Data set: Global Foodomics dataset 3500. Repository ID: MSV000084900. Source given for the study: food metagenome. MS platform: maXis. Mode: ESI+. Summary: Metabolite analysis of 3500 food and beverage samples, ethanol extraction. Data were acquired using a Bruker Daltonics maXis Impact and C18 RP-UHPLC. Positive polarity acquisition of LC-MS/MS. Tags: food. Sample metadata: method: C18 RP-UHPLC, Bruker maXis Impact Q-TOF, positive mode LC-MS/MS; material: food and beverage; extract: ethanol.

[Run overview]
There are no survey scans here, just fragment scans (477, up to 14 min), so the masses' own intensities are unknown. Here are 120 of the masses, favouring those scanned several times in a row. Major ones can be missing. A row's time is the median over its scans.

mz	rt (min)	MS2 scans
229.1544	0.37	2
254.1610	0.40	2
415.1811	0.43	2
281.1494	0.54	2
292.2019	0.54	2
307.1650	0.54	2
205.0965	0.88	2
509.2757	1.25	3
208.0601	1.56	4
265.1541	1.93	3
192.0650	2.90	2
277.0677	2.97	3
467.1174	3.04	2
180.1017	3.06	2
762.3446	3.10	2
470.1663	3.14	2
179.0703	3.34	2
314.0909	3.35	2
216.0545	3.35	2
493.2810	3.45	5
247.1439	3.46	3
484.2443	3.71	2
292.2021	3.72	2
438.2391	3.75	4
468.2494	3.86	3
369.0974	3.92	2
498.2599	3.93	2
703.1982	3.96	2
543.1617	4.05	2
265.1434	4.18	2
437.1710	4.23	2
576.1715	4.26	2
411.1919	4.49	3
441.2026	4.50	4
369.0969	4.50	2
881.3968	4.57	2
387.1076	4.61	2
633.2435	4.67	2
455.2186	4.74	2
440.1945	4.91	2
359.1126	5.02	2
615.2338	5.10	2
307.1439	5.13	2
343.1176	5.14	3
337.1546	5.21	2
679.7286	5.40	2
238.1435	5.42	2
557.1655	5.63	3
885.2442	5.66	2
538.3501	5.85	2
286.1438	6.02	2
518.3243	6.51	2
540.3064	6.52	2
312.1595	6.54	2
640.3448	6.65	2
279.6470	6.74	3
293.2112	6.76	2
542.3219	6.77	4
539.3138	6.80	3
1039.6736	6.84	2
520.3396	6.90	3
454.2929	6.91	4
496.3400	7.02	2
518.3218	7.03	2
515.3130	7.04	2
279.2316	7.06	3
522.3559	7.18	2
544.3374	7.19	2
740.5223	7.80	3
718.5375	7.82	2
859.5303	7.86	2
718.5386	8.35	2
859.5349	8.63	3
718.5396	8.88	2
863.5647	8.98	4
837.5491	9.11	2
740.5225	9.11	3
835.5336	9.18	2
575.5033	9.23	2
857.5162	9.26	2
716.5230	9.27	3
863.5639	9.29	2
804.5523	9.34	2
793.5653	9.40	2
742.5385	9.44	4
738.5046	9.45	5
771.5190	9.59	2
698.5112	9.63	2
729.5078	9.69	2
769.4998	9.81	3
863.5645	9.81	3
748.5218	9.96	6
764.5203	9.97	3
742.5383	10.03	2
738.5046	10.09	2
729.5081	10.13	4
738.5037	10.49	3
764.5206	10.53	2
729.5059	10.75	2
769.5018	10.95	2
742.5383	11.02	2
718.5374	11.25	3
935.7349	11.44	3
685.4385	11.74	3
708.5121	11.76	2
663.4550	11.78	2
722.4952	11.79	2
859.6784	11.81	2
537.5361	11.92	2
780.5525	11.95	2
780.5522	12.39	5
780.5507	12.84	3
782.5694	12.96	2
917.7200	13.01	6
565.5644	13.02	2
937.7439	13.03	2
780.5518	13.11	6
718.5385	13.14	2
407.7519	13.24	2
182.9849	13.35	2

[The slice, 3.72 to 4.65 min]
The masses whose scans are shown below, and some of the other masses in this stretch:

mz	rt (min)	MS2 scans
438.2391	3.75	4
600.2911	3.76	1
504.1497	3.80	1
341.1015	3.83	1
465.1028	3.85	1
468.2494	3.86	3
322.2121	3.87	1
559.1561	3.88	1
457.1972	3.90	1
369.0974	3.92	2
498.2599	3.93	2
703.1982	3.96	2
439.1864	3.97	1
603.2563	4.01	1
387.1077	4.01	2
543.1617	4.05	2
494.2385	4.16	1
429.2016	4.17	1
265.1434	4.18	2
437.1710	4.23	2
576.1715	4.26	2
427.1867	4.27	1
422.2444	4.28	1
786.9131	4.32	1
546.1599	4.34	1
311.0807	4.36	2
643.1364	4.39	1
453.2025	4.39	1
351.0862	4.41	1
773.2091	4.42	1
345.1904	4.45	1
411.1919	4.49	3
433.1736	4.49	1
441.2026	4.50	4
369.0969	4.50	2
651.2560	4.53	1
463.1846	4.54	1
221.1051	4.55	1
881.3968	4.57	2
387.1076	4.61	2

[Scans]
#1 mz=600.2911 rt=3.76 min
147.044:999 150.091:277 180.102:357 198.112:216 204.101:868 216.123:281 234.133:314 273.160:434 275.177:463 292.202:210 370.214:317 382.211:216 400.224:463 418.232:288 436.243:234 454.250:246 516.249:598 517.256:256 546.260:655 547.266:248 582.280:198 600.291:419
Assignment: C31H42N3O9+; most likely C31H41N3O9 as [M+H]+. No structure assigned. Estimated probability 0.93.
Assigned peaks:
  147.044 = C9H7O2+
  150.091 = C9H12NO+
  180.102 = C10H14NO2+
  198.112 = C10H16NO3+
  204.101 = C12H14NO2+
  216.123 = C10H18NO4+
  234.133 = C10H20NO5+
  273.160 = C16H21N2O2+
  275.177 = C16H23N2O2+
  292.202 = C16H26N3O2+
  382.211 = C22H28N3O3+
  418.232 = C22H32N3O5+
  436.243 = C22H34N3O6+
  454.250 = C29H32N3O2+
  516.249 = C30H34N3O5+
  517.256 = C27H37N2O8+ loss of C4H5NO
  546.260 = C31H36N3O6+ loss of 3 H2O
  582.280 = C31H40N3O8+ loss of H2O
  600.291 = C31H42N3O9+ precursor
Ranked candidates for C31H41N3O9 [M+H]+:
  O=C(C=Cc1ccc(O)cc1)NCCCN(CCCCNCC(=O)C(O)C(O)C(O)CO)C(=O)C=Cc1ccc(O)cc1 (in silico), p=14%
  none of these, p=86%

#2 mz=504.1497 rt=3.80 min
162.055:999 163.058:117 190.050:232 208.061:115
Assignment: Ion formula probably C24H26NO11+. Estimated probability 0.81.
Assigned peaks:
  162.055 = C9H8NO2+
  190.050 = C10H8NO3+
  208.061 = C10H10NO4+

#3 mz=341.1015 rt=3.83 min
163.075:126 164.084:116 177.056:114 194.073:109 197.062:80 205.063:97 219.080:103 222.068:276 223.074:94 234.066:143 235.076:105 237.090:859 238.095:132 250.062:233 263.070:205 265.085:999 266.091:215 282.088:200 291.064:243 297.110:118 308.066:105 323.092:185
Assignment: C19H17O6+; most likely C19H16O6 as [M+H]+. No structure assigned. Estimated probability 0.91.
Assigned peaks:
  163.075 = C10H11O2+
  164.084 = C10H12O2+•
  194.073 = C14H10O+•
  205.063 = C15H9O+
  219.080 = C16H11O+
  222.068 = C15H10O2+•
  234.066 = C16H10O2+•
  235.076 = C16H11O2+
  237.090 = C16H13O2+
  250.062 = C16H10O3+•
  263.070 = C17H11O3+ loss of C2H6O3
  265.085 = C17H13O3+ loss of C2H4O3
  282.088 = C17H14O4+•
  291.064 = C18H11O4+
  297.110 = C18H17O4+ loss of CO2
  308.066 = C18H12O5+•
  323.092 = C19H15O5+ loss of H2O

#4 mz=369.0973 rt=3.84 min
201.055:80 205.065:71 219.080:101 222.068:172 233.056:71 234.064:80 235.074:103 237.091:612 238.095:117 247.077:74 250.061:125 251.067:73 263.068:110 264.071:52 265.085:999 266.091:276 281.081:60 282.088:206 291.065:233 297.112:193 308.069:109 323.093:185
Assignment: Ion formula probably C20H17O7+. Estimated probability 0.63.
Assigned peaks:
  201.055 = C12H9O3+
  205.065 = C15H9O+
  219.080 = C16H11O+
  222.068 = C15H10O2+•
  235.074 = C16H11O2+
  237.091 = C16H13O2+
  250.061 = C16H10O3+•
  263.068 = C17H11O3+
  265.085 = C17H13O3+
  281.081 = C17H13O4+ loss of C3H4O3
  282.088 = C17H14O4+•
  291.065 = C18H11O4+ loss of C2H6O3
  297.112 = C18H17O4+ loss of C2O3
  308.069 = C18H12O5+•
  323.093 = C19H15O5+ loss of CH2O2
Ranked candidates for C20H18O8 [M+H-H2O]+:
  DCA-CC, COc1cc(C2Oc3c(OC)cc(C=CC(=O)O)cc3C2C(=O)O)ccc1O, p=9%
  COc1cc(C=C2C(=O)OC(c3ccc(O)c(OC)c3)C2C(=O)O)ccc1O, p=7%
  Dehydrodiferulic dilactone, COc1cc(C2OC(=O)C3C(c4ccc(O)c(OC)c4)OC(=O)C23)ccc1O, p=7%
  COc1cc(C=C(C(=O)O)C(=Cc2ccc(O)c(OC)c2)C(=O)O)ccc1O, p=3%
  none of these, p=74%

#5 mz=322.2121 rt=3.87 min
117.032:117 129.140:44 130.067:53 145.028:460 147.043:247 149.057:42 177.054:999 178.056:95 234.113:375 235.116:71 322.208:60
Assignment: C17H28N3O3+; most likely C17H27N3O3 as [M+H]+. No structure assigned. Estimated probability 0.96.
Assigned peaks:
  145.028 = C9H5O2+
  147.043 = C9H7O2+
  177.054 = C10H9O3+
  234.113 = C13H16NO3+ loss of C4H12N2
  322.208 = C17H28N3O3+ precursor
Ranked candidates for C17H27N3O3 [M+H]+:
  COc1cc(C=CC(=O)NCCCCNCCCN)ccc1O, p=25%
  COc1cc(C=CC(=O)NCCCNCCCCN)ccc1O (in silico), p=13%
  none of these, p=62%

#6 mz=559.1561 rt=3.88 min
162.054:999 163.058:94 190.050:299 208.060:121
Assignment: Formula candidates: C18H33N4O12P2+, score 0.11.

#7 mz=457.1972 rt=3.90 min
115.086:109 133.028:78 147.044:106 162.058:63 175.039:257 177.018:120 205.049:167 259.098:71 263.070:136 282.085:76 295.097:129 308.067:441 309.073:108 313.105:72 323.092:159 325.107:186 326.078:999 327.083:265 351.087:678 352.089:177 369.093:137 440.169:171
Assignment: Ion formula probably C24H29N2O7+. Estimated probability 0.77.
Assigned peaks:
  115.086 = C5H11N2O+
  133.028 = C8H5O2+
  147.044 = C9H7O2+
  175.039 = C10H7O3+
  177.018 = C9H5O4+
  205.049 = C11H9O4+
  259.098 = C15H15O4+
  263.070 = C17H11O3+
  295.097 = C18H15O4+
  308.067 = C18H12O5+•
  313.105 = C18H17O5+
  323.092 = C19H15O5+
  325.107 = C19H17O5+
  440.169 = C24H26NO7+ loss of NH3

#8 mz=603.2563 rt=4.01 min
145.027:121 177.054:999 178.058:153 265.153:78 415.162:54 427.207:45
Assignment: C30H39N2O11+; most likely C30H38N2O11 as [M+H]+. No structure assigned. Estimated probability 0.98.
Assigned peaks:
  145.027 = C9H5O2+
  177.054 = C10H9O3+
  265.153 = C14H21N2O3+
  427.207 = C20H31N2O8+
Ranked candidates for C30H38N2O11 [M+H]+:
  COc1cc(C=CC(=O)NCCCCNC(=O)C=Cc2ccc(OC3OC(CO)C(O)C(O)C3O)c(OC)c2)ccc1O (in silico), p=16%
  none of these, p=84%

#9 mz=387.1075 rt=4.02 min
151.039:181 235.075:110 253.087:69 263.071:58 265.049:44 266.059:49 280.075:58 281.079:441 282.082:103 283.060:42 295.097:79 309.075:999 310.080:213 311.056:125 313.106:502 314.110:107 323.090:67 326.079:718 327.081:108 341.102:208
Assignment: C20H19O8+; most likely C20H18O8 as [M+H]+. No structure assigned. Estimated probability 0.96.
Assigned peaks:
  151.039 = C8H7O3+
  235.075 = C16H11O2+
  253.087 = C16H13O3+
  263.071 = C17H11O3+
  265.049 = C16H9O4+
  281.079 = C17H13O4+
  283.060 = C16H11O5+
  295.097 = C18H15O4+ loss of C2H4O4
  309.075 = C18H13O5+ loss of C2H6O3
  311.056 = C17H11O6+ loss of C3H8O2
  313.106 = C18H17O5+ loss of C2H2O3
  323.090 = C19H15O5+ loss of CH2O2 + H2O
  326.079 = C18H14O6+•
  341.102 = C19H17O6+ loss of CH2O2

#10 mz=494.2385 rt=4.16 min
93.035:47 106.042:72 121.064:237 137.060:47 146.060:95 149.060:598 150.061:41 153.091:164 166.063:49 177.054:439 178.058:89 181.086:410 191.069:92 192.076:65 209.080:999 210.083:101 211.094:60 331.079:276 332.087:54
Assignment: C25H36NO9+; most likely C25H32O9 as [M+NH4]+. No structure assigned. Estimated probability 0.96.
Assigned peaks:
  121.064 = C8H9O+
  137.060 = C8H9O2+
  149.060 = C9H9O2+
  153.091 = C9H13O2+
  177.054 = C10H9O3+
  181.086 = C10H13O3+
  209.080 = C11H13O4+
Ranked candidates for C25H32O9 [M+NH4]+:
  COc1cc(C(OC(C)=O)C(C)Oc2c(OC)cc(C=CCO)cc2OC)cc(OC)c1OC, p=12%
  none of these, p=88%

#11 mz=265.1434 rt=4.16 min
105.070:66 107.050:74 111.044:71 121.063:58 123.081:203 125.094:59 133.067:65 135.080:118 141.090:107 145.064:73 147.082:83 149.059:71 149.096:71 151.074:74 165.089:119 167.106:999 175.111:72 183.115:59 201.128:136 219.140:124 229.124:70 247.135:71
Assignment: The ion is C15H21O4+. Estimated probability 1.00.
Assigned peaks:
  105.070 = C8H9+
  107.050 = C7H7O+
  111.044 = C6H7O2+
  123.081 = C8H11O+
  135.080 = C9H11O+
  141.090 = C8H13O2+
  145.064 = C10H9O+
  149.059 = C9H9O2+
  149.096 = C10H13O+
  151.074 = C9H11O2+
  167.106 = C10H15O2+ loss of C5H6O2
  175.111 = C12H15O+ loss of C3H6O3
  201.128 = C14H17O+ loss of CH2O2 + H2O

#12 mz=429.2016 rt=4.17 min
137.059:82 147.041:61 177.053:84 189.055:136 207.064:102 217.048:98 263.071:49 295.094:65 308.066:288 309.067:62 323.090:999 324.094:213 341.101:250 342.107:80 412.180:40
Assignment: Ion formula probably C23H29N2O6+. Much of the strong signal is not assigned to this ion.

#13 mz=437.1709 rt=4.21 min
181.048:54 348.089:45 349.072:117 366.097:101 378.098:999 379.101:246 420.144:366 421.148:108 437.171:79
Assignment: Losses from the precursor: NH3 to 420.144, C3H9N to 378.098.

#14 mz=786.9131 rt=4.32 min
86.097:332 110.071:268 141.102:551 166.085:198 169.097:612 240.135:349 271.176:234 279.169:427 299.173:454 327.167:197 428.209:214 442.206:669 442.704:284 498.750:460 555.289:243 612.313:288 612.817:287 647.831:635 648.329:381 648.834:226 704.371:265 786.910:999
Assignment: By mass alone: 86.097 C5H12N+.

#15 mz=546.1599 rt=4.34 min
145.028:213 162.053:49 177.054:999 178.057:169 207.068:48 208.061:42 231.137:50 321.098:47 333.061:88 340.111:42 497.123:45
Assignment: Ion formula probably C26H28NO12+. Estimated probability 0.74.
Assigned peaks:
  145.028 = C9H5O2+
  177.054 = C10H9O3+
  208.061 = C10H10NO4+
  231.137 = C15H19O2+
  321.098 = C16H17O7+
  333.061 = C16H13O8+

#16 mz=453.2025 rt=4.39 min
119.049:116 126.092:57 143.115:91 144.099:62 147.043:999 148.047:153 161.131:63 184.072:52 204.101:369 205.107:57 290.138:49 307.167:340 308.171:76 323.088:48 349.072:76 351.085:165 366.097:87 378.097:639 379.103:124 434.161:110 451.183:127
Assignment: Ion formula probably C25H29N2O6+. Estimated probability 0.63.
Assigned peaks:
  119.049 = C8H7O+
  126.092 = C7H12NO+
  147.043 = C9H7O2+
  161.131 = C12H17+
  204.101 = C12H14NO2+
  290.138 = C16H20NO4+
  351.085 = C20H15O6+
  366.097 = C20H16NO6+ loss of C5H13N

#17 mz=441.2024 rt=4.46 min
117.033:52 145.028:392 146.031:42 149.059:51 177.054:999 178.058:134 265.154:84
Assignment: [M+H]+, C24H28N2O6, COc1cc(C=CC(=O)NCCCCNC(=O)C=Cc2ccc(O)c(OC)c2)ccc1O, Diferuloyl putrescine [level 2].
Assigned peaks:
  117.033 = C8H5O+
  145.028 = C9H5O2+
  149.059 = C9H9O2+ (piece *C=Cc1ccc(O)c(OC)c1)
  177.054 = C10H9O3+ feruloyl acylium
  265.154 = C14H21N2O3+ (piece *NCCCCNC(=O)C=Cc1ccc(O)c(OC)c1)

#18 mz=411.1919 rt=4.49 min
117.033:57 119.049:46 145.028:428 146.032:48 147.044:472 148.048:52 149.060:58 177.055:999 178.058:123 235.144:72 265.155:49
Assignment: Likely COc1cc(C=CC(=O)NCCCCNC(=O)C=Cc2ccc(O)cc2)ccc1O (C23H26N2O5, [M+H]+). Estimated probability 0.72. Class: Cinnamic acids and derivatives.
Assigned peaks:
  117.033 = C8H5O+
  119.049 = C8H7O+ (piece *C=Cc1ccc(O)cc1)
  145.028 = C9H5O2+
  147.044 = C9H7O2+ coumaroyl acylium
  149.060 = C9H9O2+
  177.055 = C10H9O3+ feruloyl acylium
  235.144 = C13H19N2O2+ (piece *NCCCCNC(=O)C=Cc1ccc(O)cc1)
  265.155 = C14H21N2O3+
Ranked candidates for C23H26N2O5 [M+H]+:
  COc1cc(C=CC(=O)NCCCCNC(=O)C=Cc2ccc(O)cc2)ccc1O, p=72%
  Coumaroyl feruloylputrescine, COc1cc(C=CC(=O)N(CCCCN)C(=O)C=Cc2ccc(O)cc2)ccc1O, p=4%
  none of these, p=24%

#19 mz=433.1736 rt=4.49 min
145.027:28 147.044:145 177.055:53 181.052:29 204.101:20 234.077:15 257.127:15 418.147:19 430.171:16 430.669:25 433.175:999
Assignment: Comes out with scan 18, and the two masses fit one molecule, C23H26N2O5, as [M+H]+ there and [M+Na]+ here. Likely COc1cc(C=CC(=O)NCCCCNC(=O)C=Cc2ccc(O)cc2)ccc1O (C23H26N2O5, [M+Na]+). Estimated probability 0.70. Class: Cinnamic acids and derivatives. Another ion of the same compound would help confirm this.
Assigned peaks:
  145.027 = C7H6NaO2+
  147.044 = C9H7O2+ coumaroyl acylium
  177.055 = C10H9O3+ feruloyl acylium
  181.052 = C12H7NO+•
  204.101 = C12H14NO2+ (piece *CCCNC(=O)C=Cc1ccc(O)cc1)
  234.077 = C12H12NO4+
  418.147 = C22H23N2NaO5+•
  433.175 = C23H26N2NaO5+ precursor

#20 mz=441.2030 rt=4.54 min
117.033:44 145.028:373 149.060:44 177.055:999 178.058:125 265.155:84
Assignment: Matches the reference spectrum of Diferuloyl putrescine. Formula C24H28N2O6, ion [M+H]+, structure COc1cc(C=CC(=O)NCCCCNC(=O)C=Cc2ccc(O)c(OC)c2)ccc1O.
Assigned peaks:
  117.033 = C8H5O+
  145.028 = C9H5O2+
  149.060 = C9H9O2+ (piece *C=Cc1ccc(O)c(OC)c1)
  177.055 = C10H9O3+ feruloyl acylium
  265.155 = C14H21N2O3+ (piece *NCCCCNC(=O)C=Cc1ccc(O)c(OC)c1)

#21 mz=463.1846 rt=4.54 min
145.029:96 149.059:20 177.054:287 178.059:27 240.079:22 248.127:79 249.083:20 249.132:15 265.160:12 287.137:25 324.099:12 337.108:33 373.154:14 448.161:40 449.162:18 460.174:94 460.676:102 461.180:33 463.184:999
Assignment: Elutes with scan 17, and together they fit one molecule, C24H28N2O6, as [M+H]+ there and [M+Na]+ here. Tentatively Diferuloyl putrescine, COc1cc(C=CC(=O)NCCCCNC(=O)C=Cc2ccc(O)c(OC)c2)ccc1O (C24H28N2O6, [M+Na]+). Estimated probability 0.70. Class: Cinnamic acids and derivatives.
Assigned peaks:
  145.029 = C9H5O2+
  149.059 = C9H9O2+
  177.054 = C10H9O3+
  240.079 = C16H11NNa+
  248.127 = C14H18NO3+
  249.083 = C10H14N2NaO4+
  265.160 = C19H21O+
  337.108 = C20H17O5+
  448.161 = C23H25N2NaO6+•
Ranked candidates for C24H28N2O6 [M+Na]+:
  Diferuloyl putrescine, COc1cc(C=CC(=O)NCCCCNC(=O)C=Cc2ccc(O)c(OC)c2)ccc1O, p=70%
  COc1ccc(C=CC(=O)NCCCCNC(=O)C=Cc2ccc(OC)c(O)c2)cc1O, p=7%
  none of these, p=23%

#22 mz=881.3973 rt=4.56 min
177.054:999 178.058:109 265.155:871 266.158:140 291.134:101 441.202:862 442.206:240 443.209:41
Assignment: Elutes with scan 17, and together they fit one molecule, C24H28N2O6, as [M+H]+ there and [2M+H]+ here. So this ion is probably C48H57N4O12+.
Assigned peaks:
  177.054 = C10H9O3+
  265.155 = C14H21N2O3+
  291.134 = C15H19N2O4+

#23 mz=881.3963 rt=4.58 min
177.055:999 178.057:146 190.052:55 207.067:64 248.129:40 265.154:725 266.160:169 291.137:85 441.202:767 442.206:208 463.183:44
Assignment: Elutes with scan 17, and together they fit one molecule, C24H28N2O6, as [M+H]+ there and [2M+H]+ here. The ion is then C48H57N4O12+.
Assigned peaks:
  177.055 = C10H9O3+
  248.129 = C14H18NO3+
  265.154 = C14H21N2O3+
  291.137 = C20H19O2+

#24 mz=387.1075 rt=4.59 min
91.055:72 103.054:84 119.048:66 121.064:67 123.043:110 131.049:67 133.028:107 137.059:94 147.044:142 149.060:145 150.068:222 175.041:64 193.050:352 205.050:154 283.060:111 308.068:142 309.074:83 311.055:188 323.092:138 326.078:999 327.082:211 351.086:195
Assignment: C20H19O8+; most likely C20H18O8 as [M+H]+. No structure assigned. Estimated probability 0.97.
Assigned peaks:
  91.055 = C7H7+
  103.054 = C8H7+
  119.048 = C8H7O+
  121.064 = C8H9O+
  123.043 = C7H7O2+
  131.049 = C9H7O+
  133.028 = C8H5O2+
  137.059 = C8H9O2+
  147.044 = C9H7O2+
  149.060 = C9H9O2+
  150.068 = C9H10O2+•
  193.050 = C10H9O4+
  205.050 = C11H9O4+
  283.060 = C16H11O5+
  308.068 = C18H12O5+•
  309.074 = C18H13O5+ loss of C2H6O3
  311.055 = C17H11O6+ loss of C3H8O2
  323.092 = C19H15O5+ loss of CH2O2 + H2O
  326.078 = C18H14O6+•
  351.086 = C20H15O6+ loss of 2 H2O

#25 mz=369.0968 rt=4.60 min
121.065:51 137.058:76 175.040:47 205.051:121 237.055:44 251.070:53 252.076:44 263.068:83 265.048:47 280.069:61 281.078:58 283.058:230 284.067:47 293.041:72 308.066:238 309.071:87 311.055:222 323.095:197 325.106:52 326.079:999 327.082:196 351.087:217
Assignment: The ion is C20H17O7+. Estimated probability 0.99.
Assigned peaks:
  121.065 = C8H9O+
  175.040 = C10H7O3+
  205.051 = C11H9O4+
  237.055 = C15H9O3+
  251.070 = C16H11O3+
  263.068 = C17H11O3+
  265.048 = C16H9O4+
  281.078 = C17H13O4+ loss of C3H4O3
  283.058 = C16H11O5+ loss of C4H6O2
  308.066 = C18H12O5+•
  311.055 = C17H11O6+ loss of C3H6O
  325.106 = C19H17O5+ loss of CO2
  326.079 = C18H14O6+•
  351.087 = C20H15O6+ loss of H2O

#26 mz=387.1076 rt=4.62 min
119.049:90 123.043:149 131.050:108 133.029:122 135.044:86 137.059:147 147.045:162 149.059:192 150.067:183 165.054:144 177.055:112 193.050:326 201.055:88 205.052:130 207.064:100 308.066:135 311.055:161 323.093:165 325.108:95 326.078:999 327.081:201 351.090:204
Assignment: C20H19O8+; most likely C20H18O8 as [M+H]+. No structure assigned. Estimated probability 0.95.
Assigned peaks:
  119.049 = C8H7O+
  131.050 = C9H7O+
  133.029 = C8H5O2+
  135.044 = C8H7O2+
  137.059 = C8H9O2+
  147.045 = C9H7O2+
  149.059 = C9H9O2+
  150.067 = C9H10O2+•
  165.054 = C9H9O3+
  177.055 = C10H9O3+
  193.050 = C10H9O4+
  201.055 = C12H9O3+
  207.064 = C11H11O4+
  308.066 = C18H12O5+•
  311.055 = C17H11O6+ loss of C3H8O2
  323.093 = C19H15O5+ loss of CH2O2 + H2O
  325.108 = C19H17O5+ loss of CH2O3
  326.078 = C18H14O6+•

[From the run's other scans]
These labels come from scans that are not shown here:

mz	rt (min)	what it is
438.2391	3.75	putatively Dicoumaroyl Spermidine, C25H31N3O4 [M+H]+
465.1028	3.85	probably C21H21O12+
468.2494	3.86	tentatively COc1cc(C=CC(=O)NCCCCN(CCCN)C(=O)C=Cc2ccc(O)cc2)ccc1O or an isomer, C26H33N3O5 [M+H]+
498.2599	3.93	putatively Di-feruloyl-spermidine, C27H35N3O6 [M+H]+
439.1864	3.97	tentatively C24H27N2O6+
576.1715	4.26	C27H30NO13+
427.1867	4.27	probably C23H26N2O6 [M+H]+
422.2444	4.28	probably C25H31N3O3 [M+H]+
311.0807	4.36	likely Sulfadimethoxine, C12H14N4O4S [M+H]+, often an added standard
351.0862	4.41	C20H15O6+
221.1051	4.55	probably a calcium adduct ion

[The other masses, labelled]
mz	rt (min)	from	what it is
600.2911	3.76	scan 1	probably C31H41N3O9 [M+H]+
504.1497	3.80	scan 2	tentatively C24H26NO11+
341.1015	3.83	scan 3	probably C19H16O6 [M+H]+
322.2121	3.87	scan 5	probably C17H27N3O3 [M+H]+
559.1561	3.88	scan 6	unlabelled
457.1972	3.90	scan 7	tentatively C24H29N2O7+
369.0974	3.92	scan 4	tentatively C20H17O7+
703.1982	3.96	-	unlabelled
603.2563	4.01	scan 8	probably C30H38N2O11 [M+H]+
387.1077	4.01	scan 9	probably C20H18O8 [M+H]+
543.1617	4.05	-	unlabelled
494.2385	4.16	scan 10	probably C25H32O9 [M+NH4]+
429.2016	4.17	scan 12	tentatively C23H29N2O6+ (the spectrum may be mixed)
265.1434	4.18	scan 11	C15H21O4+
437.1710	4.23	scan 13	unlabelled
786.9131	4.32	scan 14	unlabelled
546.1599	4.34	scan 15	tentatively C26H28NO12+
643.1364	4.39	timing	probably [2M+Na]+ of the molecule that gives 311.0807 (likely Sulfadimethoxine), often an added standard
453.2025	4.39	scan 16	tentatively C25H29N2O6+
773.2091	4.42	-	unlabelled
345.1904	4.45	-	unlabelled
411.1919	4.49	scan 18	likely COc1cc(C=CC(=O)NCCCCNC(=O)C=Cc2ccc(O)cc2)ccc1O, C23H26N2O5 [M+H]+
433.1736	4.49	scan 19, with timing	probably [M+Na]+ of the molecule that gives 411.1919 (C23H26N2O5)
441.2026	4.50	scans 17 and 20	putatively Diferuloyl putrescine, C24H28N2O6 [M+H]+
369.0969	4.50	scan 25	C20H17O7+
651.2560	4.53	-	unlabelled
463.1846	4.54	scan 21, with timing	probably [M+Na]+ of the molecule that gives 441.2026 (putatively Diferuloyl putrescine)
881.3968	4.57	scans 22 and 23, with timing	probably [2M+H]+ of the molecule that gives 441.2026 (putatively Diferuloyl putrescine)
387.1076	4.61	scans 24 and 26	probably C20H18O8 [M+H]+

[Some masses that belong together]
- At 4.36 min, 2 masses probably come from one molecule, likely Sulfadimethoxine (C12H14N4O4S), often an added standard: 311.0807 [M+H]+ and 643.1364 [2M+Na]+.
- At 4.49 min, 2 masses probably come from one molecule, likely COc1cc(C=CC(=O)NCCCCNC(=O)C=Cc2ccc(O)cc2)ccc1O (C23H26N2O5): 411.1919 [M+H]+ and 433.1736 [M+Na]+.
- At 4.50 min, 3 masses probably come from one molecule, putatively Diferuloyl putrescine (C24H28N2O6): 441.2026 [M+H]+, 463.1846 [M+Na]+ and 881.3968 [2M+H]+.